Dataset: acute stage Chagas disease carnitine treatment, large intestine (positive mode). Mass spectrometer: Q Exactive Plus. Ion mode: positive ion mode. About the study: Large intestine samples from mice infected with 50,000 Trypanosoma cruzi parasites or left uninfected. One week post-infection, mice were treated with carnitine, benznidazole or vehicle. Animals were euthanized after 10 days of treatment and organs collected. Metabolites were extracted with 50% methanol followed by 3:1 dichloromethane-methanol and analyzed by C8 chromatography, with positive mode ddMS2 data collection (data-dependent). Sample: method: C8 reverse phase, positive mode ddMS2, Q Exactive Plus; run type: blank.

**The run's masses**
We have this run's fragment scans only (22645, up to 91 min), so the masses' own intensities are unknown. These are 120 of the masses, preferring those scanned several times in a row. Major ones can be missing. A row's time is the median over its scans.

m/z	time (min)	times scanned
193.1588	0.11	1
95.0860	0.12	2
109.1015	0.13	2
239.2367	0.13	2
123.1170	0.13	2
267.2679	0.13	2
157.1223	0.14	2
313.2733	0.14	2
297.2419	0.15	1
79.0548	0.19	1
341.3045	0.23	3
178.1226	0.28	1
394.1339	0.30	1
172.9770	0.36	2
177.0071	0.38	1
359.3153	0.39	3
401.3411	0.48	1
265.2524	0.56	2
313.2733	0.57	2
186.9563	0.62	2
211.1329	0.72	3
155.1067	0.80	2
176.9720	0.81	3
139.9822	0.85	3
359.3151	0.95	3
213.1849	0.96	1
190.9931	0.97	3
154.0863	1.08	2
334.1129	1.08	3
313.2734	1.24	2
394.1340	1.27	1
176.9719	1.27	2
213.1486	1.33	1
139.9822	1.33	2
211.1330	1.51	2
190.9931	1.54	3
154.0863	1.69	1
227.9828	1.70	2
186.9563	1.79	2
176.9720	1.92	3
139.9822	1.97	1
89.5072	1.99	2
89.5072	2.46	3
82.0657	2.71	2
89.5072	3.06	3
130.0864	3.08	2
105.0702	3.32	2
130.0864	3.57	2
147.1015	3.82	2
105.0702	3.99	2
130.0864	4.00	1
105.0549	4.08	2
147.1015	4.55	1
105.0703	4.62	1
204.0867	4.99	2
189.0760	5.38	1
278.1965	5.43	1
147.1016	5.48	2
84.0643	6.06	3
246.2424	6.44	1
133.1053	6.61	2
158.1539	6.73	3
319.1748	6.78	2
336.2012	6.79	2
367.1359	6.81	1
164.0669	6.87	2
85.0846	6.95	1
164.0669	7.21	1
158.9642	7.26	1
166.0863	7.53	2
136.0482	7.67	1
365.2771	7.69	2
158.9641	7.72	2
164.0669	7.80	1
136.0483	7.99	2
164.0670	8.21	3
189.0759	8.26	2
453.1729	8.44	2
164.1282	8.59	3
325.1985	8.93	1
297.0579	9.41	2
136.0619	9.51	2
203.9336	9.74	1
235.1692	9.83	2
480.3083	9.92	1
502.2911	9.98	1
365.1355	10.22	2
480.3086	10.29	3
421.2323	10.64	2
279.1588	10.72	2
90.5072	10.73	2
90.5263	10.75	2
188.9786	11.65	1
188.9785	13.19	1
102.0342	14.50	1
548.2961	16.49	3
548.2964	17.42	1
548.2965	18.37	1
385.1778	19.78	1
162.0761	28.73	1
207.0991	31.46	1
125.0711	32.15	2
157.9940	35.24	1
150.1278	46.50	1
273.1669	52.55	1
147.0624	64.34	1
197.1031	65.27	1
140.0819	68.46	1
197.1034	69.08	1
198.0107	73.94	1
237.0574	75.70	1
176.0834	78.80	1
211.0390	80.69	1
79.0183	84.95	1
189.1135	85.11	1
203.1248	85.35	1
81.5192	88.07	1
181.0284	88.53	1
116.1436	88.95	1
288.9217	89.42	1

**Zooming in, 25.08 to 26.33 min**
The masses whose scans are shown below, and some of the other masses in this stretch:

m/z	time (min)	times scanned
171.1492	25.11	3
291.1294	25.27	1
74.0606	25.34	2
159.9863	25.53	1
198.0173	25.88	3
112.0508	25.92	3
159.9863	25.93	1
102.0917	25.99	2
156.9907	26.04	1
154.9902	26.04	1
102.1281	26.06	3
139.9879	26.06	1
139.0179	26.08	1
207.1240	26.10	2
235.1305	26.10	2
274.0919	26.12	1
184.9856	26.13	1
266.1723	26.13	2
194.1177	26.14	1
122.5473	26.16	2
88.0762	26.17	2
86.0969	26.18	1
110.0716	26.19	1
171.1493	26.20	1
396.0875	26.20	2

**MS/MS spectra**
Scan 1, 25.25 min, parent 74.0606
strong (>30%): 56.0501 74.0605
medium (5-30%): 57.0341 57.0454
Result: Ion formula probably C3H8NO+.
Peaks:
- m/z 56.0501 C3H6N+ loss of H2O
- m/z 57.0341 C3H5O+ loss of NH3
- m/z 74.0605 C3H8NO+ precursor
Candidates for C3H7NO [M+H]+, with the chance of each:
- 2-aminoprop-2-en-1-ol, C=C(N)CO, p=0.15
- N-Methylacetamide, CNC(C)=O, p=0.11
- Propanamide, CCC(N)=O, p=0.09
- 3-aminoprop-2-en-1-ol, NC=CCO, p=0.08
- Aminoacetone, CC(=O)CN, p=0.07
- not listed, p=0.50

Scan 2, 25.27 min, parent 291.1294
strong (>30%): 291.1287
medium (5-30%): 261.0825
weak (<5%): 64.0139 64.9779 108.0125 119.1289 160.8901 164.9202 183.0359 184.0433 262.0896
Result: [M]+ of C20H20P; a weak lead is Ethyltriphenylphosphonium, CC[P+](c1ccccc1)(c1ccccc1)c1ccccc1 or something close to it. Likely class: Benzene and substituted derivatives.
Peaks:
- m/z 108.0125 C6H5P+•
- m/z 183.0359 C12H8P+
- m/z 184.0433 C12H9P+•
- m/z 261.0825 C18H14P+ loss of C2H6
- m/z 291.1287 C20H20P+ precursor
Candidates for C20H20P [M]+, with the chance of each:
- Ethyltriphenylphosphonium, CC[P+](c1ccccc1)(c1ccccc1)c1ccccc1, p=0.32
- not listed, p=0.68

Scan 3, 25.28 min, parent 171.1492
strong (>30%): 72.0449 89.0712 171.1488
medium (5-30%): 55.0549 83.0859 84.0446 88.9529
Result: Tentatively 3-Cyclohexyl-1,1-dimethylurea, CN(C)C(=O)NC1CCCCC1 (C9H18N2O, [M+H]+).
Peaks:
- m/z 55.0549 C4H7+
- m/z 72.0449 C3H6NO+ loss of C6H13N
- m/z 83.0859 C6H11+ loss of C3H8N2O
- m/z 84.0446 C4H6NO+ loss of C5H13N
- m/z 89.0712 C3H9N2O+ loss of C6H10
- m/z 171.1488 C9H19N2O+ precursor
Candidates for C9H18N2O [M+H]+, with the chance of each:
- 3-Cyclohexyl-1,1-dimethylurea, CN(C)C(=O)NC1CCCCC1, p=0.56
- not listed, p=0.44

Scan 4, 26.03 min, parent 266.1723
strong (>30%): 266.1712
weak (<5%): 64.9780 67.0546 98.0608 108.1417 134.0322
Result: Composition C13H25NNaO3+; not identified further. Another ion of the same compound would help confirm this.

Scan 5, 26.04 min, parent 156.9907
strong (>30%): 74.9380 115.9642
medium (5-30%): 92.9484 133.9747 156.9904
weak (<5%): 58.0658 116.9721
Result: Likely inorganic or metal-containing ion.

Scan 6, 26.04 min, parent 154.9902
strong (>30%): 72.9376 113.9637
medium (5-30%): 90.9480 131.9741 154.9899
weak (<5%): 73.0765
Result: Likely inorganic or metal-containing ion.

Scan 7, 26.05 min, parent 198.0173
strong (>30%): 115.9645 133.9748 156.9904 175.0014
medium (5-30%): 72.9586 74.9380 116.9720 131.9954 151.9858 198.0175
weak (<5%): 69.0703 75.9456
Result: Likely inorganic or metal-containing ion.

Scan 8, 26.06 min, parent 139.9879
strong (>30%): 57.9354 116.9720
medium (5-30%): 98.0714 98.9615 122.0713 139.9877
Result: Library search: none. No confident formula.

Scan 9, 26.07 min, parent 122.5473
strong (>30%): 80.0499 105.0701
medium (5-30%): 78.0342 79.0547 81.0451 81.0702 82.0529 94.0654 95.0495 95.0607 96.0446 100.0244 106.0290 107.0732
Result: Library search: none. No confident formula.

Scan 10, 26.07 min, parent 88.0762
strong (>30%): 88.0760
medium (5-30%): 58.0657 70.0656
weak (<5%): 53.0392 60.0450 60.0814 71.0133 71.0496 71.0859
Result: Likely formula C4H9NO ([M+H]+, ion C4H10NO+).
Peaks:
- m/z 53.0392 C4H5+ loss of H2O + NH3
- m/z 58.0657 C3H8N+ loss of CH2O
- m/z 60.0450 C2H6NO+ loss of C2H4
- m/z 60.0814 C3H10N+ loss of CO
- m/z 70.0656 C4H8N+ loss of H2O
- m/z 71.0496 C4H7O+ loss of NH3
- m/z 88.0760 C4H10NO+ precursor
Candidates for C4H9NO [M+H]+, with the chance of each:
- 2-methylazetidin-2-ol, CC1(O)CCN1, p=0.07
- 3-aminobut-3-en-2-ol, C=C(N)C(C)O, p=0.05
- 1-imino-2-methylpropan-2-ol, CC(C)(O)C=N, p=0.03
- not listed, p=0.85

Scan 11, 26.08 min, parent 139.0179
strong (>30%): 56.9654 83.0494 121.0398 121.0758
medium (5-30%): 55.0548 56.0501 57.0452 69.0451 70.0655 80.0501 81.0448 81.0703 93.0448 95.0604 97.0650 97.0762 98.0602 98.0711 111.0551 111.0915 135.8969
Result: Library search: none. No confident formula. Low-mass fragments fit 57.0452 C2H5N2+.

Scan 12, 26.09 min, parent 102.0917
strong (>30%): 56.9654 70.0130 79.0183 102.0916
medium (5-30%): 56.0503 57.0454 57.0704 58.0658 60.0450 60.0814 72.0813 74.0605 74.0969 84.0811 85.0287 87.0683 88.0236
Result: Ion formula probably C5H12NO+.

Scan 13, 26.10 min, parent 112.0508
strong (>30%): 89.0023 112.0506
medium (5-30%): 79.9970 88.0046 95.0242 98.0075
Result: Ion formula probably C4H6N3O+. Some main peaks are unassigned, so the spectrum may be mixed.

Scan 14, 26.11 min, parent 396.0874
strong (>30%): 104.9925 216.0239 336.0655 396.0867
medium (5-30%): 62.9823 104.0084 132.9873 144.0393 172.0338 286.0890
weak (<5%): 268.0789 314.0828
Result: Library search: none. No confident formula. Precursor loses C2H4O2 to 336.0655, C6H12O6 to 216.0239.

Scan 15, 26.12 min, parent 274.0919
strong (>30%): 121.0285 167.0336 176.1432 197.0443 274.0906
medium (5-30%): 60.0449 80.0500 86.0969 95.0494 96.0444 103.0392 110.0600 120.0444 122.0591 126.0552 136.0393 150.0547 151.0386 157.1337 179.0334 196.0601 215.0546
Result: Likely formula C11H19NO9 ([M+H-2H2O]+, ion C11H16NO7+).
Peaks:
- m/z 60.0449 C2H6NO+
- m/z 80.0500 C5H6N+
- m/z 86.0969 C5H12N+
- m/z 95.0494 C6H7O+
- m/z 96.0444 C5H6NO+
- m/z 103.0392 C4H7O3+
- m/z 110.0600 C6H8NO+
- m/z 120.0444 C7H6NO+
- m/z 121.0285 C7H5O2+
- m/z 122.0591 C7H8NO+
- m/z 126.0552 C6H8NO2+
- m/z 136.0393 C7H6NO2+
- m/z 150.0547 C8H8NO2+
- m/z 151.0386 C8H7O3+
- m/z 167.0336 C8H7O4+
- m/z 179.0334 C9H7O4+
- m/z 196.0601 C9H10NO4+ loss of C2H6O3
- m/z 197.0443 C9H9O5+ loss of C2H7NO2
- m/z 215.0546 C9H11O6+ loss of C2H5NO
- m/z 274.0906 C11H16NO7+ precursor

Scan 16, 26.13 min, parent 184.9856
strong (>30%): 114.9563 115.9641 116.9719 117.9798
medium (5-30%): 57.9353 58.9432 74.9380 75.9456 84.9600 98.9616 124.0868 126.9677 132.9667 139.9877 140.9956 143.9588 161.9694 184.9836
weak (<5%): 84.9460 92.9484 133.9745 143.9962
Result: Likely inorganic or metal-containing ion.

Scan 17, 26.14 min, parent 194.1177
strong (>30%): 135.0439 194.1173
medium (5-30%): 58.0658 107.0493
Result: Tentatively (4-carboxyphenyl)methyl-trimethylazanium, C[N+](C)(C)Cc1ccc(C(=O)O)cc1 (C11H16NO2, [M]+).
Peaks:
- m/z 58.0658 C3H8N+
- m/z 107.0493 C7H7O+ loss of C4H9NO
- m/z 135.0439 C8H7O2+ loss of C3H9N
- m/z 194.1173 C11H16NO2+ precursor
Candidates for C11H16NO2 [M]+, with the chance of each:
- (4-carboxyphenyl)methyl-trimethylazanium, C[N+](C)(C)Cc1ccc(C(=O)O)cc1, p=0.58
- (3-carboxyphenyl)methyl-trimethylazanium, C[N+](C)(C)Cc1cccc(C(=O)O)c1, p=0.06
- not listed, p=0.36

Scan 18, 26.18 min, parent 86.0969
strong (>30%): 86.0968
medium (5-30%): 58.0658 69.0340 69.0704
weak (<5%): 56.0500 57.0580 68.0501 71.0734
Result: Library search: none. No confident formula. Precursor loses NH3 to 69.0704, C2H4 to 58.0658.

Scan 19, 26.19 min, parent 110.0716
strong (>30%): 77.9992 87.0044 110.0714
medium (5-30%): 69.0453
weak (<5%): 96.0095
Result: Likely formula C5H7N3 ([M+H]+, ion C5H8N3+). Some main peaks are unassigned, so the spectrum may be mixed.

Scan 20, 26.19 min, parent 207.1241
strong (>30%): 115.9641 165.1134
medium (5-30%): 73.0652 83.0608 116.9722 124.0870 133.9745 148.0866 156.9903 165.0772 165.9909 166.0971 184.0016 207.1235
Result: Composition C10H15N4O+; not identified further. A better scan would help confirm this.

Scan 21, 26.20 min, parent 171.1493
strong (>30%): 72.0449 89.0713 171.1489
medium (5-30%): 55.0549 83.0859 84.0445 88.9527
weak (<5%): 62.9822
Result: Tentatively 3-Cyclohexyl-1,1-dimethylurea, CN(C)C(=O)NC1CCCCC1 (C9H18N2O, [M+H]+).
Peaks:
- m/z 55.0549 C4H7+
- m/z 72.0449 C3H6NO+ loss of C6H13N
- m/z 83.0859 C6H11+ loss of C3H8N2O
- m/z 84.0445 C4H6NO+ loss of C5H13N
- m/z 89.0713 C3H9N2O+ loss of C6H10
- m/z 171.1489 C9H19N2O+ precursor
Candidates for C9H18N2O [M+H]+, with the chance of each:
- 3-Cyclohexyl-1,1-dimethylurea, CN(C)C(=O)NC1CCCCC1, p=0.55
- not listed, p=0.45

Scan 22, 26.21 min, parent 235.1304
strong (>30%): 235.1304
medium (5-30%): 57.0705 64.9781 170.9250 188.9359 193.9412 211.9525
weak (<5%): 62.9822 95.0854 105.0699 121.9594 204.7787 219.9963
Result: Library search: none. No confident formula. Low-mass fragments fit 95.0854 C7H11+.

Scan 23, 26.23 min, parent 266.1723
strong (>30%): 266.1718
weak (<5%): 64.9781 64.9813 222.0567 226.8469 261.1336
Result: Composition C13H25NNaO3+; not identified further. Another ion of the same compound would help confirm this.

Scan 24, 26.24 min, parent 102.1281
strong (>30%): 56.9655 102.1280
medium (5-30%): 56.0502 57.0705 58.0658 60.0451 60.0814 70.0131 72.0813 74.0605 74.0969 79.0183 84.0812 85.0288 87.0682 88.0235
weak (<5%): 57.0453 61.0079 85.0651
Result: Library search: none. No confident formula. Precursor loses C2H4 to 74.0969, C3H6 to 60.0814.

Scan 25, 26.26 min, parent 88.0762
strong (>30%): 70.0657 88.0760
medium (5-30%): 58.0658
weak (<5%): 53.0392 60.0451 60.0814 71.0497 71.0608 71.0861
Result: Likely formula C4H9NO ([M+H]+, ion C4H10NO+).
Peaks:
- m/z 53.0392 C4H5+ loss of H2O + NH3
- m/z 58.0658 C3H8N+ loss of CH2O
- m/z 60.0451 C2H6NO+ loss of C2H4
- m/z 60.0814 C3H10N+ loss of CO
- m/z 70.0657 C4H8N+ loss of H2O
- m/z 71.0497 C4H7O+ loss of NH3
- m/z 88.0760 C4H10NO+ precursor
Candidates for C4H9NO [M+H]+, with the chance of each:
- 2-methylazetidin-2-ol, CC1(O)CCN1, p=0.07
- 3-aminobut-3-en-2-ol, C=C(N)C(C)O, p=0.05
- 1-imino-2-methylpropan-2-ol, CC(C)(O)C=N, p=0.03
- not listed, p=0.85

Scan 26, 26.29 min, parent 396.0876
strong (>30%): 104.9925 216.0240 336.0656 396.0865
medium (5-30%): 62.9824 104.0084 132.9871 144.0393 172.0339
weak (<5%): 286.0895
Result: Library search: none. Candidate ion formulas, none certain: C14H23NO8PS+, score 0.09. Precursor loses C2H4O2 to 336.0656, C6H12O6 to 216.0240.

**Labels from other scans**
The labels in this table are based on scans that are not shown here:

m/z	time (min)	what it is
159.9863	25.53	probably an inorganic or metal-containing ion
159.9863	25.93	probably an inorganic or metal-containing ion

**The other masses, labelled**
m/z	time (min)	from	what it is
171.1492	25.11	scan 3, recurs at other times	tentatively 3-Cyclohexyl-1,1-dimethylurea, C9H18N2O [M+H]+ (perhaps background, or a peak's tail)
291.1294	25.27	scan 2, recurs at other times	tentatively Ethyltriphenylphosphonium or an isomer, C20H20P [M]+, usually a lab contaminant (perhaps background, or a peak's tail)
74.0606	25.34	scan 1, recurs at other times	tentatively C3H8NO+ (perhaps background, or a peak's tail)
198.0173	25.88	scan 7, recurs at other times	probably an inorganic or metal-containing ion (perhaps background, or a peak's tail)
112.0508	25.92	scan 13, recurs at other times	tentatively C4H6N3O+ (the spectrum may be mixed) (perhaps background, or a peak's tail)
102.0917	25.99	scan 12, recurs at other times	tentatively C5H12NO+ (perhaps background, or a peak's tail)
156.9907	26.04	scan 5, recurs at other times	probably an inorganic or metal-containing ion (perhaps background, or a peak's tail)
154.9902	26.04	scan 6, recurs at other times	probably an inorganic or metal-containing ion (perhaps background, or a peak's tail)
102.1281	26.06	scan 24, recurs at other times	no label (perhaps background, or a peak's tail)
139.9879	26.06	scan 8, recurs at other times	no label (perhaps background, or a peak's tail)
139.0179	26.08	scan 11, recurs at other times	no label (perhaps background, or a peak's tail)
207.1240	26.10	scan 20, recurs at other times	probably C10H15N4O+ (perhaps background, or a peak's tail)
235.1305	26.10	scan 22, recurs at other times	no label (perhaps background, or a peak's tail)
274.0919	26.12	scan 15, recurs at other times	probably C11H19NO9 [M+H-2H2O]+ (perhaps background, or a peak's tail)
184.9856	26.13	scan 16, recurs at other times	probably an inorganic or metal-containing ion (perhaps background, or a peak's tail)
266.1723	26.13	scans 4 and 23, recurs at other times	probably C13H25NNaO3+ (perhaps background, or a peak's tail)
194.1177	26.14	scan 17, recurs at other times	tentatively (4-carboxyphenyl)methyl-trimethylazanium, C11H16NO2 [M]+, usually a lab contaminant (perhaps background, or a peak's tail)
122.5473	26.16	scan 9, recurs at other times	no label (perhaps background, or a peak's tail)
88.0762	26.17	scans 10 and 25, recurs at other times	probably C4H9NO [M+H]+ (perhaps background, or a peak's tail)
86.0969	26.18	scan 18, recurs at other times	no label (perhaps background, or a peak's tail)
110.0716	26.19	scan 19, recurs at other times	probably C5H7N3 [M+H]+ (the spectrum may be mixed) (perhaps background, or a peak's tail)
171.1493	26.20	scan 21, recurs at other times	tentatively 3-Cyclohexyl-1,1-dimethylurea, C9H18N2O [M+H]+ (perhaps background, or a peak's tail)
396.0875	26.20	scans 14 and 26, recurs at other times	no label (perhaps background, or a peak's tail)